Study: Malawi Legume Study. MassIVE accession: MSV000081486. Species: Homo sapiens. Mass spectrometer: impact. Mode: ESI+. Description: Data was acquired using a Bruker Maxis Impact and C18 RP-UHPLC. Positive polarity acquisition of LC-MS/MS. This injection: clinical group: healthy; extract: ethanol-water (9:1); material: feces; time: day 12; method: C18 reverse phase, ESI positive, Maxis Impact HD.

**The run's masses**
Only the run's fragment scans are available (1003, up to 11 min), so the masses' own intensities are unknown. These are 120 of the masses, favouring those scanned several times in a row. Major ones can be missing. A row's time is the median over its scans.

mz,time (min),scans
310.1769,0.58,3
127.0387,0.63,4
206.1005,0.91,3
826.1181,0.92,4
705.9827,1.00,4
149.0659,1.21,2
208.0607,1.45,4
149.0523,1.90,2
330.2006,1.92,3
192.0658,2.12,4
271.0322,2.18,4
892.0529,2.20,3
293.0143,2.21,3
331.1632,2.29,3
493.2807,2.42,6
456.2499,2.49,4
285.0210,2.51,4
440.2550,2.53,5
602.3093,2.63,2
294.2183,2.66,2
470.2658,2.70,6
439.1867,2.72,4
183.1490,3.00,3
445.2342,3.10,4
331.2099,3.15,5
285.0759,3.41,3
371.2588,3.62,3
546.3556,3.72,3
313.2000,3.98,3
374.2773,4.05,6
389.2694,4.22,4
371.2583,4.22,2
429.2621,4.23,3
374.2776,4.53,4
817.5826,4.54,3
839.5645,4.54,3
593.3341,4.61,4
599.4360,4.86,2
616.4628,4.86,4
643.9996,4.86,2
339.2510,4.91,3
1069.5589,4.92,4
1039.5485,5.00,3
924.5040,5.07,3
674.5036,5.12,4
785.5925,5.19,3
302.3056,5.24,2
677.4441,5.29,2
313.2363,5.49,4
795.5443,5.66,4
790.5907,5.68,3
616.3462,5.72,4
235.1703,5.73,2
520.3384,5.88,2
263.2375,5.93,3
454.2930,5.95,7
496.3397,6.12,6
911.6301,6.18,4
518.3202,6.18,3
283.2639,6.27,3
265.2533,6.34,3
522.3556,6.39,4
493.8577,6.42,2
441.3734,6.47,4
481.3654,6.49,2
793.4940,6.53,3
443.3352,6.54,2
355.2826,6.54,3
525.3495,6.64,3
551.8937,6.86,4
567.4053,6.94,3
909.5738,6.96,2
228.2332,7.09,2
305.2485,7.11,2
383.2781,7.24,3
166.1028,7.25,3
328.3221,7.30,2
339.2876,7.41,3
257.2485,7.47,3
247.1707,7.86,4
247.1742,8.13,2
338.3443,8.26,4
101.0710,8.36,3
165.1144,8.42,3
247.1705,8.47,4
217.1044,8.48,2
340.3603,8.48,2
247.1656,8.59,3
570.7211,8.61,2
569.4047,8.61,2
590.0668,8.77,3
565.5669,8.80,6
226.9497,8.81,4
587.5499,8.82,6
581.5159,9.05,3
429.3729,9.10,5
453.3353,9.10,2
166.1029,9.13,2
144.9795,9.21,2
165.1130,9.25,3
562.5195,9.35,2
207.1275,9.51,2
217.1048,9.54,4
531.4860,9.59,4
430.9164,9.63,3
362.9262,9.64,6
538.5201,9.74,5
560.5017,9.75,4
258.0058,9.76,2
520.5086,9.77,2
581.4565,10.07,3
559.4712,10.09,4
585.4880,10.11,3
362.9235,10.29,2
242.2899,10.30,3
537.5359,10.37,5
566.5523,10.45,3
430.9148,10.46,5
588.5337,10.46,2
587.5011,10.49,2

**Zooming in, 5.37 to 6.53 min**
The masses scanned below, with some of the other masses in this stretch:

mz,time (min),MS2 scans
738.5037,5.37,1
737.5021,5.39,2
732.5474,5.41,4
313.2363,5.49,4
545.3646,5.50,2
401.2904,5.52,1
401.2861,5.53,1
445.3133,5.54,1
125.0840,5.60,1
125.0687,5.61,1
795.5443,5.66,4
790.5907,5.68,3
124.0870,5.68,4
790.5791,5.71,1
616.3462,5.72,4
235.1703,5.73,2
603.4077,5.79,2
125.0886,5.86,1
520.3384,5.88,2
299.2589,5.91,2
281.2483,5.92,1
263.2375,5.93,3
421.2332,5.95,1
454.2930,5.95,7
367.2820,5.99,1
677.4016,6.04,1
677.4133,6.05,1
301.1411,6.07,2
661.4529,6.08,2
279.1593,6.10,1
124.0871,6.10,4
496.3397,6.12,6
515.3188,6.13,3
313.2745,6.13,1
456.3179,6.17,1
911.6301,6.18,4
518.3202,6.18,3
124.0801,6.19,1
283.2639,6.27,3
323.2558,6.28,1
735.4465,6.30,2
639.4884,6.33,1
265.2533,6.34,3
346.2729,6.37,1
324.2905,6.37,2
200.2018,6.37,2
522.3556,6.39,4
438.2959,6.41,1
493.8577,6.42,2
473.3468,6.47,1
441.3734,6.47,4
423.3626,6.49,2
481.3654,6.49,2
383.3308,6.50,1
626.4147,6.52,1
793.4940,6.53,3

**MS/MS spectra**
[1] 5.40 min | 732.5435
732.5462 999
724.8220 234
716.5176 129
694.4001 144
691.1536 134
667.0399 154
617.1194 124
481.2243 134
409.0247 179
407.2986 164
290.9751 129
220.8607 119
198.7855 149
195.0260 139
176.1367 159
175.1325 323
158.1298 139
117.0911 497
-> Tentative composition C36H78NO13+. A better scan would help confirm this.

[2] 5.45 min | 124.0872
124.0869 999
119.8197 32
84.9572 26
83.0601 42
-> The ion is C6H10N3+. A better scan would help confirm this.

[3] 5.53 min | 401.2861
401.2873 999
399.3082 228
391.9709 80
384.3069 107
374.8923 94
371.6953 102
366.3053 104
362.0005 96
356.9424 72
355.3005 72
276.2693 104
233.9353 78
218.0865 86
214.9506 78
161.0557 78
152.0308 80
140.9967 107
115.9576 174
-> Not annotated.

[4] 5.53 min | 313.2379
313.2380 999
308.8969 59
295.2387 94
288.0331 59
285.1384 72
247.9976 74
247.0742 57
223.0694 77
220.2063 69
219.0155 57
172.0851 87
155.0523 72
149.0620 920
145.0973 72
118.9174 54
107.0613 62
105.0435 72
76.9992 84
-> Tentative composition C18H33O4+. A better scan would help confirm this.

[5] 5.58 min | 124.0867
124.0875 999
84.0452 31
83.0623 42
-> Tentative composition C6H10N3+. A better scan would help confirm this.

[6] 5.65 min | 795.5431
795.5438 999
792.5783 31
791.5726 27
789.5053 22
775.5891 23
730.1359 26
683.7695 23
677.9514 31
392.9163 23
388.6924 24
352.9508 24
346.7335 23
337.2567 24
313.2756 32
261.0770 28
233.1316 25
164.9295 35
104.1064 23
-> Tentative composition C39H80NaO14+. Another ion of the same compound would help confirm this.

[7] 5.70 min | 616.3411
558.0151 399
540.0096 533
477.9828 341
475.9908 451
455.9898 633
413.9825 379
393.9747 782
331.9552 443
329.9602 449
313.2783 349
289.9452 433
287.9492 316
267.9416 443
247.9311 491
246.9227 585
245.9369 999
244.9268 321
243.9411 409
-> Tentative composition C27H55NO12P+. A better scan would help confirm this. Much of the strong signal is not assigned to this ion.

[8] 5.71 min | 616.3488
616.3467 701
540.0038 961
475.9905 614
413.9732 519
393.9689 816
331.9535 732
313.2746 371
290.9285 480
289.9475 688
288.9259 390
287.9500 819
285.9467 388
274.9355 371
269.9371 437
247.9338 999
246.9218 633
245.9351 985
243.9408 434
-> Tentative composition C27H55NO12P+. A better scan would help confirm this. Much of the strong signal is not assigned to this ion.

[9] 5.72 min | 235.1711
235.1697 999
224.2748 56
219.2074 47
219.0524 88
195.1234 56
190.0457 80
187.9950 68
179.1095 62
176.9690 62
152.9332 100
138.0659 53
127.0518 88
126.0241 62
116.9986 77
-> Tentative composition C15H23O2+. A better scan would help confirm this.

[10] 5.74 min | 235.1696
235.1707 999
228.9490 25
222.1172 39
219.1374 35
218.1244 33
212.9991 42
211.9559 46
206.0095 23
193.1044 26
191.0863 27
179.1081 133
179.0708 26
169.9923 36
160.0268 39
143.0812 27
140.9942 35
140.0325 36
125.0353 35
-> Likely formula C15H22O2 ([M+H]+, ion C15H23O2+).

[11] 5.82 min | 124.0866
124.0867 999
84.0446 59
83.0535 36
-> The ion is C6H10N3+. A better scan would help confirm this.

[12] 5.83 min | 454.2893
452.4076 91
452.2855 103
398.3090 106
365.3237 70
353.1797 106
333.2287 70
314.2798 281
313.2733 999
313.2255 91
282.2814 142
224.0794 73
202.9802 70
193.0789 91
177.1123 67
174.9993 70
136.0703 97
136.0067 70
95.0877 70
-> A weak lead: LPE 16:0, C21H44NO7P, [M+H]+. A better scan would help confirm this. Estimated probability 0.53.
Peak assignments: m/z 174.9993 C2H8O7P+; m/z 177.1123 C8H17O4+; m/z 282.2814 C18H36NO+ loss of C3H9O6P; m/z 313.2733 C19H37O3+ loss of C2H8NO4P

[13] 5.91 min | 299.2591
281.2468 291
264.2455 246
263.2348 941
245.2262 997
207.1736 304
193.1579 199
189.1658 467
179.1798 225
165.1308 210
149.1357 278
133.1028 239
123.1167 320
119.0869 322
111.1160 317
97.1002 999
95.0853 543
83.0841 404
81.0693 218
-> The ion is C18H35O3+.

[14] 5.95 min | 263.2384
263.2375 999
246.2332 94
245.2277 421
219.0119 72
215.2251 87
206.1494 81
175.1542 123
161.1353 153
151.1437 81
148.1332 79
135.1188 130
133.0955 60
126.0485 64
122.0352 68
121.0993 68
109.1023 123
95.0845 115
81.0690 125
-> Tentative composition C18H31O+.

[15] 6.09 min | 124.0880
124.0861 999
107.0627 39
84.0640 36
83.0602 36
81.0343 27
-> Tentative composition C6H10N3+.

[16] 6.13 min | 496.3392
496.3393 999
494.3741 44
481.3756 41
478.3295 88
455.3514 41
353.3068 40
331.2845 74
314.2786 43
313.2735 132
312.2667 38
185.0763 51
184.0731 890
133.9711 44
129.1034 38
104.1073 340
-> Level 3: LPC 16:0 | C24H50NO7P | [M+H]+.
Peak assignments: m/z 104.1073 C5H14NO+; m/z 184.0731 C5H15NO4P+; m/z 313.2735 C19H37O3+ loss of C5H14NO4P; m/z 331.2845 C19H39O4+ loss of C5H12NO3P; m/z 353.3068 C22H41O3+; m/z 478.3295 C24H49NO6P+ loss of H2O; m/z 496.3393 precursor

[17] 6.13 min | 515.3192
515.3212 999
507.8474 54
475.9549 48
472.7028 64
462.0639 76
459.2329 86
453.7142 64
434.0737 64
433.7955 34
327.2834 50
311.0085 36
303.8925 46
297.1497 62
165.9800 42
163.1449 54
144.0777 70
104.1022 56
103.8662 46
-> Tentative composition C25H48NaO9+. Another ion of the same compound would help confirm this.

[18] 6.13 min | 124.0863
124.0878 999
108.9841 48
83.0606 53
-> The ion is C6H10N3+. A better scan would help confirm this. Estimated probability 0.97.
Peak assignments: m/z 83.0606 C4H7N2+ loss of C2H3N; m/z 124.0878 precursor

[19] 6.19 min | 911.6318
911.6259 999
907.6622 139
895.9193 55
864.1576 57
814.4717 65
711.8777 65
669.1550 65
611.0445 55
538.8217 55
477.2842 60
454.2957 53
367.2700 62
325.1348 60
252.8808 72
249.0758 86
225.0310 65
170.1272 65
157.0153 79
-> The ion is C45H92NaO16+. Another ion of the same compound would help confirm this.

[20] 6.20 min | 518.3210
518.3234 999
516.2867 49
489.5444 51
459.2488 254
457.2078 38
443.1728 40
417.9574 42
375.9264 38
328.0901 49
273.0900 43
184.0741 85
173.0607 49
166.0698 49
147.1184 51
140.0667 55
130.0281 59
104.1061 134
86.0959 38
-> Elutes with scan 16, and the two masses fit one molecule, C24H50NO7P, as [M+H]+ there and [M+Na]+ here. A weak lead: LPC 16:0, C24H50NO7P, [M+Na]+. Estimated probability 0.69.
Peak assignments: m/z 86.0959 C5H12N+; m/z 104.1061 C5H14NO+; m/z 173.0607 C11H9O2+; m/z 459.2488 C21H41NaO7P+ loss of C3H9N; m/z 518.3234 precursor

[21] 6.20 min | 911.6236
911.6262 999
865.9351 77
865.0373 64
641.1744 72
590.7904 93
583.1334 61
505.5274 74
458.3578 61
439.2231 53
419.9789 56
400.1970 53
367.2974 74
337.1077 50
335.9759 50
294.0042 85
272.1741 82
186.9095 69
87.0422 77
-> Tentative composition C45H92NaO16+. Another ion of the same compound would help confirm this.

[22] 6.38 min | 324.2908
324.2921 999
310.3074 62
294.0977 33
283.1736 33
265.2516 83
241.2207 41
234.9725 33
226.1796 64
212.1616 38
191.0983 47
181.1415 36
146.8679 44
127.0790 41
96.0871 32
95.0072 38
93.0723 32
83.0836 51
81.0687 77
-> The ion is C20H38NO2+.

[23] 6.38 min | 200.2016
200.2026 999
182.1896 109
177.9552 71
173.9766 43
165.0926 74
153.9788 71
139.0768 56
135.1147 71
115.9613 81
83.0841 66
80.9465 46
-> Tentative composition C12H26NO+.

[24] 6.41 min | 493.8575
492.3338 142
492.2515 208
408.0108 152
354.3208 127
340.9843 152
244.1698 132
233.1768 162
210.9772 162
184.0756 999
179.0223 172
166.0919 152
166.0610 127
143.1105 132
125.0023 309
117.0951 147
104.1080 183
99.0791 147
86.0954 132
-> By mass alone: 104.1080 C5H14NO+, 86.0954 C5H12N+. Possible markers: 104.1080 (choline).

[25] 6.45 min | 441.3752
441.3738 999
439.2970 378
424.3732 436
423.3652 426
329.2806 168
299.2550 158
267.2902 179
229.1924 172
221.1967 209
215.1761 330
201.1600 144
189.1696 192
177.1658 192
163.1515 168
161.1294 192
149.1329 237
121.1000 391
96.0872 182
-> Tentative composition C30H49O2+. Much of the strong signal is not assigned to this ion.

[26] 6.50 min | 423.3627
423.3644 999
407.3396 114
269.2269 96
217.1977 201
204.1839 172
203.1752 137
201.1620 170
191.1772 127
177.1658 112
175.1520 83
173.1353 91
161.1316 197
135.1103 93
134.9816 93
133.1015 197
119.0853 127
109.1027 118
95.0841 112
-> Tentative composition C30H47O+.

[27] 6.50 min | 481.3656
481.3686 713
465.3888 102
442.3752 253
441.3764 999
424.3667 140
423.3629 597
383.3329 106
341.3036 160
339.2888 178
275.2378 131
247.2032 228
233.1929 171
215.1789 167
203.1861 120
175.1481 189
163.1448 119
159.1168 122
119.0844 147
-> Likely formula C30H50O3 ([M+Na]+, ion C30H50NaO3+). A better scan would help confirm this. Estimated probability 0.81.
Peak assignments: m/z 159.1168 C12H15+; m/z 175.1481 C13H19+; m/z 215.1789 C16H23+; m/z 247.2032 C15H28NaO+; m/z 275.2378 C19H31O+; m/z 341.3036 C21H41O3+ loss of C9H9Na; m/z 383.3329 C27H43O+ loss of C3H7NaO2; m/z 441.3764 C30H49O2+ loss of HNaO; m/z 481.3686 precursor

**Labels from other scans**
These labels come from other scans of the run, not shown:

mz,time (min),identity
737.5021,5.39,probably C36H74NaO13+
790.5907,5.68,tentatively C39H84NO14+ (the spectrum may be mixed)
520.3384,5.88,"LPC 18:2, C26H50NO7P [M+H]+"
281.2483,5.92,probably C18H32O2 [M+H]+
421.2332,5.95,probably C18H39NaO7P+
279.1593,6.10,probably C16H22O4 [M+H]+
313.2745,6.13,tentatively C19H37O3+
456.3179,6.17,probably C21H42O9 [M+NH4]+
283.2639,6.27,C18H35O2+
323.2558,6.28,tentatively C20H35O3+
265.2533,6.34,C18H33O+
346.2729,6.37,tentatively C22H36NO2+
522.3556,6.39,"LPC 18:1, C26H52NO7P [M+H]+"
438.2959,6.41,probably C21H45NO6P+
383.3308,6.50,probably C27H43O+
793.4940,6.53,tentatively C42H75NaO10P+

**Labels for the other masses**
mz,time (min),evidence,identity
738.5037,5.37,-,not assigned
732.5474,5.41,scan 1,tentatively C36H78NO13+
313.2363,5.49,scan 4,tentatively C18H33O4+
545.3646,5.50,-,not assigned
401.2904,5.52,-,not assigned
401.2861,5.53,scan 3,not assigned
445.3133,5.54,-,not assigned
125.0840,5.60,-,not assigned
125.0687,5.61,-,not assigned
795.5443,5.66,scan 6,tentatively C39H80NaO14+
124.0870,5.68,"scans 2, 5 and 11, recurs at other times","probably C6H10N3+ (perhaps background, or a peak's tail)"
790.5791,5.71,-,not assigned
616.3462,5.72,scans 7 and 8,tentatively C27H55NO12P+ (the spectrum may be mixed)
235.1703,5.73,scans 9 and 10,probably C15H22O2 [M+H]+
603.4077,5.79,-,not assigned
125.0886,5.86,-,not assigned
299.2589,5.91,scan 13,probably C18H35O3+
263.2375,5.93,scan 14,tentatively C18H31O+
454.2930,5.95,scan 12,"tentatively LPE 16:0, C21H44NO7P [M+H]+"
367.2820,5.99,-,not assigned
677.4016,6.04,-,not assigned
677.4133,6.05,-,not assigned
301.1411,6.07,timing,probably [M+Na]+ of the molecule that gives 279.1593 (C16H22O4)
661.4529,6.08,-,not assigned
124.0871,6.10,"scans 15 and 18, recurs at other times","tentatively C6H10N3+ (perhaps background, or a peak's tail)"
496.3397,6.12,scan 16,"LPC 16:0, C24H50NO7P [M+H]+"
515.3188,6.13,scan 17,tentatively C25H48NaO9+
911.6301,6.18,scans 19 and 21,probably C45H92NaO16+
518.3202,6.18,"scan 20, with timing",probably [M+Na]+ of the molecule that gives 496.3397 (LPC 16:0)
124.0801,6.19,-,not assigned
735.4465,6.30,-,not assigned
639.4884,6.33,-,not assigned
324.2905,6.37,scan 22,probably C20H38NO2+
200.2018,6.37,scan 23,tentatively C12H26NO+
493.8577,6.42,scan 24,not assigned
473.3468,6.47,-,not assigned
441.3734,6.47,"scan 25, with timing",probably [M+H-H2O]+ of the molecule that gives 481.3654 (C30H50O3)
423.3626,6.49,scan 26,tentatively C30H47O+
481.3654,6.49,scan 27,probably C30H50O3 [M+Na]+
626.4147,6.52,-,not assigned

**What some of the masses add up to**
- At 6.10 min, 2 masses probably come from one molecule, C16H22O4: 279.1593 [M+H]+ and 301.1411 [M+Na]+.
- At 6.12 min, 2 masses probably come from one molecule, LPC 16:0 (C24H50NO7P): 496.3397 [M+H]+ and 518.3202 [M+Na]+.
- At 6.49 min, 2 masses probably come from one molecule, C30H50O3: 481.3654 [M+Na]+ and 441.3734 [M+H-H2O]+.